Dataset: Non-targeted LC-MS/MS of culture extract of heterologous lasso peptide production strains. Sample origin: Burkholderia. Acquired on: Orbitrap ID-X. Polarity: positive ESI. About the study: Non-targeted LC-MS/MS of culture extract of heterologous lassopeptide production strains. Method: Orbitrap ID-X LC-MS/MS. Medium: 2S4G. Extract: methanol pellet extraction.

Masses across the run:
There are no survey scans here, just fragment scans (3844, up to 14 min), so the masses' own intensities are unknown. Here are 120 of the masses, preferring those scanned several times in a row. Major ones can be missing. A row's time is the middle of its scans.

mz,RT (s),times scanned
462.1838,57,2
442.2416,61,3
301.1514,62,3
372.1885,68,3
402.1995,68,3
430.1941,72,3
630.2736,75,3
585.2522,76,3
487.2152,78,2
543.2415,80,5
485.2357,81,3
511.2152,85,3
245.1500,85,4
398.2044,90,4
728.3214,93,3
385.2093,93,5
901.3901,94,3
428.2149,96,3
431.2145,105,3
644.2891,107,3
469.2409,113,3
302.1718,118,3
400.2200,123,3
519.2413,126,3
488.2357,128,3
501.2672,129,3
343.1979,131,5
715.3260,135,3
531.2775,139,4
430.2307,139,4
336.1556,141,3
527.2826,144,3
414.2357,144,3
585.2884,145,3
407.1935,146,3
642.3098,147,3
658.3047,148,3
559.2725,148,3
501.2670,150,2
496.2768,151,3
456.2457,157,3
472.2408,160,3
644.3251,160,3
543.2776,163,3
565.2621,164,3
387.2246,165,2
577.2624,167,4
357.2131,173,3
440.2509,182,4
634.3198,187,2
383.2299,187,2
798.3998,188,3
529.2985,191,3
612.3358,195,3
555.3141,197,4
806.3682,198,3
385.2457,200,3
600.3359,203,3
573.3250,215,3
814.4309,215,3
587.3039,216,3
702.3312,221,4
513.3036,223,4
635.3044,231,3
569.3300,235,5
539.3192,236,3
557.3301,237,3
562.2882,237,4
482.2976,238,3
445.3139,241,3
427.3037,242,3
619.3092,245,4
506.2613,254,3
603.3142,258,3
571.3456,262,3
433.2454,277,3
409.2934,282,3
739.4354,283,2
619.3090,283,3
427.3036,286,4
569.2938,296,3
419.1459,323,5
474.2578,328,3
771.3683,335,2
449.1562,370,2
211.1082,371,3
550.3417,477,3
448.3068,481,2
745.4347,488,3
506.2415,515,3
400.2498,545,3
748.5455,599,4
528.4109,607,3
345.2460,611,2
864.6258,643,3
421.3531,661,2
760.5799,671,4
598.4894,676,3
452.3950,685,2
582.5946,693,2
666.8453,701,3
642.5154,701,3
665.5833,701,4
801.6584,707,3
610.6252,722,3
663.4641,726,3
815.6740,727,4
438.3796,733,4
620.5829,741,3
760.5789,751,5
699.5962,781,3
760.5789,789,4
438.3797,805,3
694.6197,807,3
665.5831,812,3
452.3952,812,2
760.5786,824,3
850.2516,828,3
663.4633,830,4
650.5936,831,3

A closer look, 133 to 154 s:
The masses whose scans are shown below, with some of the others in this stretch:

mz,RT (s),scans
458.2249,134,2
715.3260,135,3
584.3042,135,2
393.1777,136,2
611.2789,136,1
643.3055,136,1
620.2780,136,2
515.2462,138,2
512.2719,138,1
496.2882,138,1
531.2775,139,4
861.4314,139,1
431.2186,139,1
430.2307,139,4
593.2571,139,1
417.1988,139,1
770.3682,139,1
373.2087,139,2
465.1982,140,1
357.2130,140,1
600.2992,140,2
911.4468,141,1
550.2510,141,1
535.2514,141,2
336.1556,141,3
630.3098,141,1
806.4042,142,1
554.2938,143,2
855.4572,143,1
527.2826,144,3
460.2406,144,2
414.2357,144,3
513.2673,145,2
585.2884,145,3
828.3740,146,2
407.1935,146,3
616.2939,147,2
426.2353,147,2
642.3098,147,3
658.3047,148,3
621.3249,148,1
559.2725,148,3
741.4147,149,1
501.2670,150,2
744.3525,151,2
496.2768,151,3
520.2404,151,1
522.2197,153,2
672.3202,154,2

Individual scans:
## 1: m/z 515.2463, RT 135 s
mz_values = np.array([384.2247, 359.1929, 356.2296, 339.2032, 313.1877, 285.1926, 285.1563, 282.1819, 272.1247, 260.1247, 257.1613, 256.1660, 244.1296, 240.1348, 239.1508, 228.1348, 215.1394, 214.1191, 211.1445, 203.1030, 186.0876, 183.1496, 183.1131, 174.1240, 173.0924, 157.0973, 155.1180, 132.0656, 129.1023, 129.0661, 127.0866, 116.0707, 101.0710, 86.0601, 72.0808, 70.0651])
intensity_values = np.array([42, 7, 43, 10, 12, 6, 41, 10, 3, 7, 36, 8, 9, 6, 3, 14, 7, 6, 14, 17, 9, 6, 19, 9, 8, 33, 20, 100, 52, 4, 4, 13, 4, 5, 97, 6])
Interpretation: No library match. Candidate ion formulas, none certain: C20H39N2O13+, score 0.09. Small ions: 173.0924 C7H13N2O3+, 157.0973 C7H13N2O2+, 155.1180 C8H15N2O+, 132.0656 C5H10NO3+, 129.1023 C6H13N2O+, 116.0707 C5H10NO2+, 86.0601 C4H8NO+, 72.0808 C4H10N+, 70.0651 C4H8N+.

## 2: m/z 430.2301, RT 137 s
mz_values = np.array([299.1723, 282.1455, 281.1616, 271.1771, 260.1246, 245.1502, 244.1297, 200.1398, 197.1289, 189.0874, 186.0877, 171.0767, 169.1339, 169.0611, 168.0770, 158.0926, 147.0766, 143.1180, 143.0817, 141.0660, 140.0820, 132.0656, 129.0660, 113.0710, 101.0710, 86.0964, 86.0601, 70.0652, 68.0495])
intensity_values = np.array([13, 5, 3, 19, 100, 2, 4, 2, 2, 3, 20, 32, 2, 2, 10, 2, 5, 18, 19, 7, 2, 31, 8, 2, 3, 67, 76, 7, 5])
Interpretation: Likely formula C18H31N5O7 ([M+H]+, ion C18H32N5O7+). Estimated probability 0.94.
Candidates for C18H31N5O7 [M+H]+, with the chance of each: CC(C)CC(NC(=O)CN)C(=O)N1CC(O)CC1C(=O)NCC(=O)NC(C)C(=O)O (in silico): 8%; CCC(C)C(NC(=O)CN)C(=O)N1CC(O)CC1C(=O)NCC(=O)NC(C)C(=O)O (in silico): 3%; something else: 89%
Fragment ions: 299.1723 C13H23N4O4+; 282.1455 C13H20N3O4+; 271.1771 C12H23N4O3+; 260.1246 C10H18N3O5+; 186.0877 C7H12N3O3+; 171.0767 C7H11N2O3+; 168.0770 C7H10N3O2+; 147.0766 C5H11N2O3+; 143.1180 C7H15N2O+; 143.0817 C6H11N2O2+; 141.0660 C6H9N2O2+; 132.0656 C5H10NO3+; 129.0660 C5H9N2O2+; 86.0964 C5H12N+; 86.0601 C4H8NO+; 70.0652 C4H8N+; 68.0495 C4H6N+

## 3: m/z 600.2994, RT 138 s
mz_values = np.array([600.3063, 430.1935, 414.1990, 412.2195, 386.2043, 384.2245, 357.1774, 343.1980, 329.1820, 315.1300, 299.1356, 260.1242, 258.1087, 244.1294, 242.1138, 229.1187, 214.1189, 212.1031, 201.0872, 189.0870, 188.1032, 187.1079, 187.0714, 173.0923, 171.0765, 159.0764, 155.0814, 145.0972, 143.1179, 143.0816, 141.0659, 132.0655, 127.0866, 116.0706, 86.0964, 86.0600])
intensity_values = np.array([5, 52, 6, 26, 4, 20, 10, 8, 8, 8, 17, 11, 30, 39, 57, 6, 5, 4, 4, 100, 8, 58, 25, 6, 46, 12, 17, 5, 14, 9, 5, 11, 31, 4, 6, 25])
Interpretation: Best ion formula, uncertain: C25H42N7O10+. Estimated probability 0.62.
Fragment ions: 430.1935 C17H28N5O8+; 414.1990 C17H28N5O7+; 412.2195 C18H30N5O6+; 357.1774 C15H25N4O6+; 343.1980 C15H27N4O5+; 315.1300 C12H19N4O6+; 299.1356 C12H19N4O5+; 260.1242 C10H18N3O5+; 258.1087 C10H16N3O5+; 244.1294 C10H18N3O4+; 242.1138 C10H16N3O4+; 229.1187 C10H17N2O4+; 214.1189 C9H16N3O3+; 212.1031 C9H14N3O3+; 189.0870 C7H13N2O4+; 188.1032 C7H14N3O3+; 187.1079 C8H15N2O3+; 187.0714 C7H11N2O4+; 173.0923 C7H13N2O3+; 171.0765 C7H11N2O3+; 159.0764 C6H11N2O3+; 155.0814 C7H11N2O2+; 145.0972 C6H13N2O2+; 143.1179 C7H15N2O+; 143.0816 C6H11N2O2+; 141.0659 C6H9N2O2+; 132.0655 C5H10NO3+; 127.0866 C6H11N2O+; 116.0706 C5H10NO2+; 86.0964 C5H12N+; 86.0600 C4H8NO+

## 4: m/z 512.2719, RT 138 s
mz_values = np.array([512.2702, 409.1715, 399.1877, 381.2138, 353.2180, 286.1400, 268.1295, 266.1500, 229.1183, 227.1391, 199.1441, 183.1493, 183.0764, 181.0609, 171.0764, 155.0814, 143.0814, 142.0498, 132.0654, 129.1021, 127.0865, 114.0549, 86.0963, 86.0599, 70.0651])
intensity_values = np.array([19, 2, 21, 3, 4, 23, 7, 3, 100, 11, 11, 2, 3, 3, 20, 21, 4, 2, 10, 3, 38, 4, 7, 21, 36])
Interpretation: Likely formula C23H37N5O8 ([M+H]+, ion C23H38N5O8+). Estimated probability 0.98.
Fragment ions: 512.2702 precursor; 399.1877 C17H27N4O7+; 286.1400 C12H20N3O5+; 268.1295 C12H18N3O4+; 229.1183 C10H17N2O4+; 227.1391 C11H19N2O3+; 199.1441 C10H19N2O2+; 171.0764 C7H11N2O3+; 155.0814 C7H11N2O2+; 132.0654 C5H10NO3+; 127.0865 C6H11N2O+; 114.0549 C5H8NO2+; 86.0963 C5H12N+; 86.0599 C4H8NO+; 70.0651 C4H8N+

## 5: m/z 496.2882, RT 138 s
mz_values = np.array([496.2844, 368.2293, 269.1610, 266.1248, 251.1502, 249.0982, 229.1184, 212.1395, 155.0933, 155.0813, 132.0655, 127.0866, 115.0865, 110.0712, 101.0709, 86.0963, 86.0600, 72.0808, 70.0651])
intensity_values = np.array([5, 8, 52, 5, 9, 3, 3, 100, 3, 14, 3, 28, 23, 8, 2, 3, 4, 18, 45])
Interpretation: Likely formula C22H37N7O6 ([M+H]+, ion C22H38N7O6+). Estimated probability 0.99.
Fragment ions: 496.2844 precursor; 368.2293 C17H30N5O4+; 269.1610 C12H21N4O3+; 266.1248 C11H16N5O3+; 251.1502 C12H19N4O2+; 212.1395 C10H18N3O2+; 155.0813 C7H11N2O2+; 127.0866 C6H11N2O+; 115.0865 C5H11N2O+; 110.0712 C5H8N3+; 72.0808 C4H10N+; 70.0651 C4H8N+

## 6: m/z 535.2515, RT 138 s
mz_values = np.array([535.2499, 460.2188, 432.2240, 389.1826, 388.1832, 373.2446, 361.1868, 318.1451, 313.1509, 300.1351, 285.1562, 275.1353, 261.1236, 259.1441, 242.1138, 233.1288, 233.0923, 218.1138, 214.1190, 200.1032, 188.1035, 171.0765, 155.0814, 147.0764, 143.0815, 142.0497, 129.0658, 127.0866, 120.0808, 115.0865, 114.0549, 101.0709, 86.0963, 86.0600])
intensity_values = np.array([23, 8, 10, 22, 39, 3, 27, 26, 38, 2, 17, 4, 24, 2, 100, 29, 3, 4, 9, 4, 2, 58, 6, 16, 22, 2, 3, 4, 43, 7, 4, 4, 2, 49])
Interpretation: Likely formula C24H34N6O8 ([M+H]+, ion C24H35N6O8+). Estimated probability 0.99. Class: Polypeptides.
Candidates for C24H34N6O8 [M+H]+, with the chance of each: CC(NC(=O)CNC(=O)C1CC(O)CN1C(=O)C(N)Cc1ccccc1)C(=O)NC(C)C(=O)NCC(=O)O (in silico): 21%; something else: 79%
Fragment ions: 535.2499 precursor; 460.2188 C22H30N5O6+ (loss of C2H5NO2); 432.2240 C21H30N5O5+; 389.1826 C19H25N4O5+; 388.1832 C15H26N5O7+; 318.1451 C16H20N3O4+; 313.1509 C13H21N4O5+; 285.1562 C12H21N4O4+; 261.1236 C14H17N2O3+; 242.1138 C10H16N3O4+; 233.1288 C13H17N2O2+; 214.1190 C9H16N3O3+; 171.0765 C7H11N2O3+; 155.0814 C7H11N2O2+; 147.0764 C5H11N2O3+; 143.0815 C6H11N2O2+; 120.0808 C8H10N+; 115.0865 C5H11N2O+; 114.0549 C5H8NO2+; 101.0709 C4H9N2O+; 86.0600 C4H8NO+

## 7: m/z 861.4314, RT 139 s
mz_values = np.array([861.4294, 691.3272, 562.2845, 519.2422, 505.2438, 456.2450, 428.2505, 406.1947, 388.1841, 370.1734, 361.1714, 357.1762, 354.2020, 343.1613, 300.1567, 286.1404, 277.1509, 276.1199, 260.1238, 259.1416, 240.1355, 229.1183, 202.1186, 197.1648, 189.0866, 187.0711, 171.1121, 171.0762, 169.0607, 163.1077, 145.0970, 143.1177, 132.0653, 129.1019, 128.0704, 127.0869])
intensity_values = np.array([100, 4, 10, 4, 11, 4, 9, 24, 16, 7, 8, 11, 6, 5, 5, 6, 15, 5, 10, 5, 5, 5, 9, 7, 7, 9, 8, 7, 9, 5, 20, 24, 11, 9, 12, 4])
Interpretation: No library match. No formula scored well. Small ions: 171.0762 C7H11N2O3+, 169.0607 C7H9N2O3+, 163.1077 C6H15N2O3+, 145.0970 C6H13N2O2+, 143.1177 C7H15N2O+, 132.0653 C5H10NO3+, 128.0704 C6H10NO2+, 127.0869 C6H11N2O+.

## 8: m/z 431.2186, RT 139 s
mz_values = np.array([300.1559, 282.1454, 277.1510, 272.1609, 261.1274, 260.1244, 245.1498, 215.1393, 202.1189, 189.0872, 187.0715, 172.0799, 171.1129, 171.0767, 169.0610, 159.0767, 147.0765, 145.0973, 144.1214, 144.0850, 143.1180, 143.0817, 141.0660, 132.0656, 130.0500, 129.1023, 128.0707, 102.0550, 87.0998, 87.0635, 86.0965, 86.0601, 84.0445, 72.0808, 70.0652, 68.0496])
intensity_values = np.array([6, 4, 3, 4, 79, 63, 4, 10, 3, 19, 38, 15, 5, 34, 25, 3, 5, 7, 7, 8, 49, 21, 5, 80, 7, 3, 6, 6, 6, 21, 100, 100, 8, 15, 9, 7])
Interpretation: Best ion formula, uncertain: C23H31N2O6+. Estimated probability 0.57.
Fragment ions: 215.1393 C10H19N2O3+; 189.0872 C7H13N2O4+; 187.0715 C7H11N2O4+; 171.1129 C8H15N2O2+; 171.0767 C7H11N2O3+; 169.0610 C7H9N2O3+; 147.0765 C5H11N2O3+; 145.0973 C6H13N2O2+; 143.1180 C7H15N2O+; 143.0817 C6H11N2O2+; 141.0660 C6H9N2O2+; 132.0656 C5H10NO3+; 130.0500 C5H8NO3+; 128.0707 C6H10NO2+; 102.0550 C4H8NO2+; 86.0965 C5H12N+; 86.0601 C4H8NO+; 84.0445 C4H6NO+; 72.0808 C4H10N+; 70.0652 C4H8N+; 68.0496 C4H6N+

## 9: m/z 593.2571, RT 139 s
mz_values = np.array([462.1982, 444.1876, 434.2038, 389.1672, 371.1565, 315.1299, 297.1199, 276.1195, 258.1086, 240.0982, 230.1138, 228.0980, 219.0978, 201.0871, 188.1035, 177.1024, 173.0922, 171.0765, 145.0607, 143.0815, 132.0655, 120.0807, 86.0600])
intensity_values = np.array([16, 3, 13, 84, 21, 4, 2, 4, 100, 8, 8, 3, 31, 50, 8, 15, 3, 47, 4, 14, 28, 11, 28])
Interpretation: Likely formula C26H36N6O10 ([M+H]+, ion C26H37N6O10+). Estimated probability 0.99.
Candidates for C26H36N6O10 [M+H]+, with the chance of each: NCC(=O)NC(Cc1ccccc1)C(=O)N1CC(O)CC1C(=O)NCC(=O)NC(CO)C(=O)N1CC(O)CC1C(=O)O (in silico): 21%; something else: 79%
Fragment ions: 462.1982 C21H28N5O7+; 389.1672 C15H25N4O8+; 371.1565 C15H23N4O7+; 258.1086 C10H16N3O5+; 240.0982 C10H14N3O4+; 230.1138 C9H16N3O4+; 219.0978 C8H15N2O5+; 201.0871 C8H13N2O4+; 188.1035 C7H14N3O3+; 177.1024 C10H13N2O+; 171.0765 C7H11N2O3+; 143.0815 C6H11N2O2+; 132.0655 C5H10NO3+; 120.0807 C8H10N+; 86.0600 C4H8NO+

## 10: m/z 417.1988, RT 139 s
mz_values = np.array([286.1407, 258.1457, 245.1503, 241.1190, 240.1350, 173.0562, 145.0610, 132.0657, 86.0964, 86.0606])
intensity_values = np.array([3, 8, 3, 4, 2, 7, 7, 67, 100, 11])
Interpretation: Likely formula C17H28N4O8 ([M+H]+, ion C17H29N4O8+). Estimated probability 0.99. Class: Carboxylic acids and derivatives.
Candidates for C17H28N4O8 [M+H]+, with the chance of each: CCC(C)C(NC(=O)C(CC(=O)O)NC(=O)CN)C(=O)N1CC(O)CC1C(=O)O (in silico): 15%; CC(C)CC(NC(=O)C(CC(=O)O)NC(=O)CN)C(=O)N1CC(O)CC1C(=O)O (in silico): 4%; something else: 81%
Fragment ions: 258.1457 C11H20N3O4+; 241.1190 C11H17N2O4+; 173.0562 C6H9N2O4+; 145.0610 C5H9N2O3+; 132.0657 C5H10NO3+; 86.0964 C5H12N+; 86.0606 C4H8NO+

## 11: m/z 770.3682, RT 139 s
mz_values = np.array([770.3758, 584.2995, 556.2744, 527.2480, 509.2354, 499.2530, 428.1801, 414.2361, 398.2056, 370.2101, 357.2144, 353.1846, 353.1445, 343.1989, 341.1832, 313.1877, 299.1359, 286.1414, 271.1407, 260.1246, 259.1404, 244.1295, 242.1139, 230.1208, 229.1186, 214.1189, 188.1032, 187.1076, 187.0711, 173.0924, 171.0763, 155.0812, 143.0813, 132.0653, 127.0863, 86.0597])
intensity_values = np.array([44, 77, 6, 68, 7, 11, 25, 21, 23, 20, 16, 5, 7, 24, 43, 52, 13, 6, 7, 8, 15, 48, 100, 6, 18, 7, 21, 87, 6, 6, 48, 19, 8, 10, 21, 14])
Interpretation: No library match. No formula scored well. Small ions: 173.0924 C7H13N2O3+, 171.0763 C7H11N2O3+, 143.0813 C6H11N2O2+, 132.0653 C5H10NO3+, 86.0597 C4H8NO+.

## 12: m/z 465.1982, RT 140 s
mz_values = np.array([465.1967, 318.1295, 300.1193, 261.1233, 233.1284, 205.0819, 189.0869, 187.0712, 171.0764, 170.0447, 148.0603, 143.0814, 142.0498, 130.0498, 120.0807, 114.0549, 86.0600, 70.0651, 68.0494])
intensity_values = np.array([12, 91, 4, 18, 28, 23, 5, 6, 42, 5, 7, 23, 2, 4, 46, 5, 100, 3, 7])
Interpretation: Likely formula C21H28N4O8 ([M+H]+, ion C21H29N4O8+). Estimated probability 1.00. Class: Carboxylic acids and derivatives.
Candidates for C21H28N4O8 [M+H]+, with the chance of each: NC(Cc1ccccc1)C(=O)N1CC(O)CC1C(=O)NCC(=O)NC(CCC(=O)O)C(=O)O (in silico): 21%; something else: 79%
Fragment ions: 465.1967 precursor; 318.1295 C12H20N3O7+; 261.1233 C14H17N2O3+; 233.1284 C13H17N2O2+; 205.0819 C7H13N2O5+; 189.0869 C7H13N2O4+; 187.0712 C7H11N2O4+; 171.0764 C7H11N2O3+; 170.0447 C7H8NO4+; 148.0603 C5H10NO4+; 143.0814 C6H11N2O2+; 120.0807 C8H10N+; 114.0549 C5H8NO2+; 86.0600 C4H8NO+; 68.0494 C4H6N+

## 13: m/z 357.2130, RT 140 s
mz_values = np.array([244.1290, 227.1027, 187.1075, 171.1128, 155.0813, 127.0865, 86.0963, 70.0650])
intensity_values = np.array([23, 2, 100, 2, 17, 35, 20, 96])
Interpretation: Likely formula C16H28N4O5 ([M+H]+, ion C16H29N4O5+). Estimated probability 1.00. Class: Polypeptides.
Candidates for C16H28N4O5 [M+H]+, with the chance of each: CCC(C)C(N)C(=O)NCC(=O)N1CCCC1C(=O)NC(C)C(=O)O (in silico): 20%; something else: 80%
Fragment ions: 244.1290 C10H18N3O4+; 187.1075 C8H15N2O3+; 155.0813 C7H11N2O2+; 127.0865 C6H11N2O+; 86.0963 C5H12N+; 70.0650 C4H8N+

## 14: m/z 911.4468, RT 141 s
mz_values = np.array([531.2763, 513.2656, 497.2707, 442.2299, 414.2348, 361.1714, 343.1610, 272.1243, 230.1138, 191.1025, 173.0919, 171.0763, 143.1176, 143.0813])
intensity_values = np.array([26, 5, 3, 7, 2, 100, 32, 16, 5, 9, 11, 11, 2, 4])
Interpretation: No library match. No formula scored well. Small ions: 173.0919 C7H13N2O3+, 171.0763 C7H11N2O3+.

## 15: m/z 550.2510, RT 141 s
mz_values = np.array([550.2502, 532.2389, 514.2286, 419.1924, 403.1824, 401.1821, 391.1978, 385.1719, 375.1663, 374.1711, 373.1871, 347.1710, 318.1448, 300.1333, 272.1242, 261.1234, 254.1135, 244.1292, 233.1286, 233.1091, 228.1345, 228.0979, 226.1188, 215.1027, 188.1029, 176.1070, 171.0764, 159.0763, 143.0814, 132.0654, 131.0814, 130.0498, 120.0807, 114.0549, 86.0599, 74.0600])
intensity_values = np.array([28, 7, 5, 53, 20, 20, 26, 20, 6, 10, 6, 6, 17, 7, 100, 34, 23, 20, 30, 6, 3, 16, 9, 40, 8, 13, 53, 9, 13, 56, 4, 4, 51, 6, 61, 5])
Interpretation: Likely formula C25H35N5O9 ([M+H]+, ion C25H36N5O9+). Estimated probability 0.99. Class: Carboxylic acids and derivatives.
Fragment ions: 550.2502 precursor; 532.2389 C25H34N5O8+ (loss of H2O); 514.2286 C25H32N5O7+ (loss of 2 H2O); 419.1924 C20H27N4O6+; 403.1824 C16H27N4O8+; 385.1719 C16H25N4O7+; 374.1711 C19H24N3O5+; 347.1710 C17H23N4O4+; 318.1448 C16H20N3O4+; 300.1333 C16H18N3O3+; 272.1242 C11H18N3O5+; 261.1234 C14H17N2O3+; 254.1135 C11H16N3O4+; 244.1292 C10H18N3O4+; 233.1286 C13H17N2O2+; 228.0979 C9H14N3O4+; 226.1188 C10H16N3O3+; 215.1027 C9H15N2O4+; 188.1029 C7H14N3O3+; 176.1070 C11H14NO+; 171.0764 C7H11N2O3+; 159.0763 C6H11N2O3+; 143.0814 C6H11N2O2+; 132.0654 C5H10NO3+; 130.0498 C5H8NO3+; 120.0807 C8H10N+; 114.0549 C5H8NO2+; 86.0599 C4H8NO+; 74.0600 C3H8NO+

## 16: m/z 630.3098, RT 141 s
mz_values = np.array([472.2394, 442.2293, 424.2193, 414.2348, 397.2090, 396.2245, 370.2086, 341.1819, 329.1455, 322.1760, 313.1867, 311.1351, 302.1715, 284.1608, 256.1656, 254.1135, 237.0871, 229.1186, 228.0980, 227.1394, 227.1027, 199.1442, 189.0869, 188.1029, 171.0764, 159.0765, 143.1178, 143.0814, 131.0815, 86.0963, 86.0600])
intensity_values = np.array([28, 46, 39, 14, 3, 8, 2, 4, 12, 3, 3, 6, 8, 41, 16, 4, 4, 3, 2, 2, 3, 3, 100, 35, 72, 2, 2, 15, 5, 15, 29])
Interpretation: Likely formula C26H43N7O11 ([M+H]+, ion C26H44N7O11+). Estimated probability 0.96. Class: Carboxylic acids and derivatives.
Fragment ions: 472.2394 C20H34N5O8+; 311.1351 C13H19N4O5+; 256.1656 C12H22N3O3+; 254.1135 C11H16N3O4+; 189.0869 C7H13N2O4+; 188.1029 C7H14N3O3+; 171.0764 C7H11N2O3+; 143.0814 C6H11N2O2+; 131.0815 C5H11N2O2+; 86.0963 C5H12N+; 86.0600 C4H8NO+

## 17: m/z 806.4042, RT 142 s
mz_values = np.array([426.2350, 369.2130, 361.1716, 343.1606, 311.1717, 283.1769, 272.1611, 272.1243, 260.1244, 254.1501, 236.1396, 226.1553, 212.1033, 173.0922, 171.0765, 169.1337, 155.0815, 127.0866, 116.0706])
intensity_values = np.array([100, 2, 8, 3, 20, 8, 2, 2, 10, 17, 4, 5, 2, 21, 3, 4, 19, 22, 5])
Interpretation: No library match. No formula scored well. Small ions: 173.0922 C7H13N2O3+, 155.0815 C7H11N2O2+, 127.0866 C6H11N2O+, 116.0706 C5H10NO2+.

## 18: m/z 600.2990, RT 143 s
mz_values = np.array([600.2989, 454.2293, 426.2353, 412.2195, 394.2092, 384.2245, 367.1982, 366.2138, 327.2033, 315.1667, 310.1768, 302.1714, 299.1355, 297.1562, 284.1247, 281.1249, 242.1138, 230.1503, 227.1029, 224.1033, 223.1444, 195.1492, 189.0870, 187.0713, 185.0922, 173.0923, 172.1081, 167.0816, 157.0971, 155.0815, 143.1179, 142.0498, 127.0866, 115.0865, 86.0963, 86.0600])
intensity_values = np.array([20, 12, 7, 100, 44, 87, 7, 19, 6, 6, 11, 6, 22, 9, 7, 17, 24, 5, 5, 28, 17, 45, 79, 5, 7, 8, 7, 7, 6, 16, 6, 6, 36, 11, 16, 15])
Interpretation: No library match. No formula scored well. Small ions: 173.0923 C7H13N2O3+, 172.1081 C7H14N3O2+, 167.0816 C8H11N2O2+, 157.0971 C7H13N2O2+, 155.0815 C7H11N2O2+, 143.1179 C7H15N2O+, 142.0498 C6H8NO3+, 127.0866 C6H11N2O+, 115.0865 C5H11N2O+, 86.0963 C5H12N+, 86.0600 C4H8NO+. Possible markers: 86.0963 (leucine or isoleucine immonium).

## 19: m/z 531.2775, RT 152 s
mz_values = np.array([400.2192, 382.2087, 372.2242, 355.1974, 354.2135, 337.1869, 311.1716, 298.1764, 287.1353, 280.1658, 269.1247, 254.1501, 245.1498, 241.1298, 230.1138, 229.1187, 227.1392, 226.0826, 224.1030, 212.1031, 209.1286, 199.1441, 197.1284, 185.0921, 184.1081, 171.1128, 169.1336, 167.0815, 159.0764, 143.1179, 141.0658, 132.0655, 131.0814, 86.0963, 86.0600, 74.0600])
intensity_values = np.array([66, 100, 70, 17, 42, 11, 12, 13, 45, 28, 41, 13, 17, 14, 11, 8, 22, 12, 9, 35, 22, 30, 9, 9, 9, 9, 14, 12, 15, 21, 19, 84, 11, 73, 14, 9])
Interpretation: Likely formula C22H38N6O9 ([M+H]+, ion C22H39N6O9+). This scan alone may not settle the call. Estimated probability 0.87.
Fragment ions: 400.2192 C17H30N5O6+; 311.1716 C14H23N4O4+; 298.1764 C14H24N3O4+; 287.1353 C11H19N4O5+; 280.1658 C14H22N3O3+; 269.1247 C11H17N4O4+; 254.1501 C12H20N3O3+; 245.1498 C11H21N2O4+; 241.1298 C10H17N4O3+; 230.1138 C9H16N3O4+; 227.1392 C11H19N2O3+; 226.0826 C9H12N3O4+; 224.1030 C10H14N3O3+; 212.1031 C9H14N3O3+; 209.1286 C11H17N2O2+; 199.1441 C10H19N2O2+; 197.1284 C10H17N2O2+; 185.0921 C8H13N2O3+; 184.1081 C8H14N3O2+; 171.1128 C8H15N2O2+; 169.1336 C9H17N2O+; 167.0815 C8H11N2O2+; 159.0764 C6H11N2O3+; 143.1179 C7H15N2O+; 141.0658 C6H9N2O2+; 132.0655 C5H10NO3+; 131.0814 C5H11N2O2+; 86.0963 C5H12N+; 86.0600 C4H8NO+; 74.0600 C3H8NO+

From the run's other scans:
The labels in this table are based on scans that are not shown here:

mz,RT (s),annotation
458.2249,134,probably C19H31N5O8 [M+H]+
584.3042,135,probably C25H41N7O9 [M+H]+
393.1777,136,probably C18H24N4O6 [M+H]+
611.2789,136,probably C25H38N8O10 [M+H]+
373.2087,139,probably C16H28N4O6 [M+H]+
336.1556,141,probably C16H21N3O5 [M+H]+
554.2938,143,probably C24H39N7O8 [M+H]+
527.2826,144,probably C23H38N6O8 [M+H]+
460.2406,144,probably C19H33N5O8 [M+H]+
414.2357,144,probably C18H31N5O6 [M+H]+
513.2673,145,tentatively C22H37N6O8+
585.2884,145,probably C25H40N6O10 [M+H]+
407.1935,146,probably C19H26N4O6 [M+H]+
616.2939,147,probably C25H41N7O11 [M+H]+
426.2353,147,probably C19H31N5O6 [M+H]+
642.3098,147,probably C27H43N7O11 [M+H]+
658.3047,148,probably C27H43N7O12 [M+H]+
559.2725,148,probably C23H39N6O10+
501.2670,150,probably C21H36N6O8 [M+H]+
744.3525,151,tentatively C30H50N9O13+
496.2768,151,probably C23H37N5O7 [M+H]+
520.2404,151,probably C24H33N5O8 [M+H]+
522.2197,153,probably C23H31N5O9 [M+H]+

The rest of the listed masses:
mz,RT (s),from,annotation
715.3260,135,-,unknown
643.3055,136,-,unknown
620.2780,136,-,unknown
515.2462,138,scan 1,unknown
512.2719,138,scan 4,probably C23H37N5O8 [M+H]+
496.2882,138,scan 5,probably C22H37N7O6 [M+H]+
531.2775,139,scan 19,probably C22H38N6O9 [M+H]+
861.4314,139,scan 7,unknown
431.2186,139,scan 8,tentatively C23H31N2O6+
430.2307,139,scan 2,probably C18H31N5O7 [M+H]+
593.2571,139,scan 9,probably C26H36N6O10 [M+H]+
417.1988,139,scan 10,probably C17H28N4O8 [M+H]+
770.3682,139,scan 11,unknown
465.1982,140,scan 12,probably C21H28N4O8 [M+H]+
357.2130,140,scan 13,probably C16H28N4O5 [M+H]+
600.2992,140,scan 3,tentatively C25H42N7O10+
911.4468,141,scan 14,unknown
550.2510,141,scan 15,probably C25H35N5O9 [M+H]+
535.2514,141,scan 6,probably C24H34N6O8 [M+H]+
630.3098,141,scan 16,probably C26H43N7O11 [M+H]+
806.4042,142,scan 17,unknown
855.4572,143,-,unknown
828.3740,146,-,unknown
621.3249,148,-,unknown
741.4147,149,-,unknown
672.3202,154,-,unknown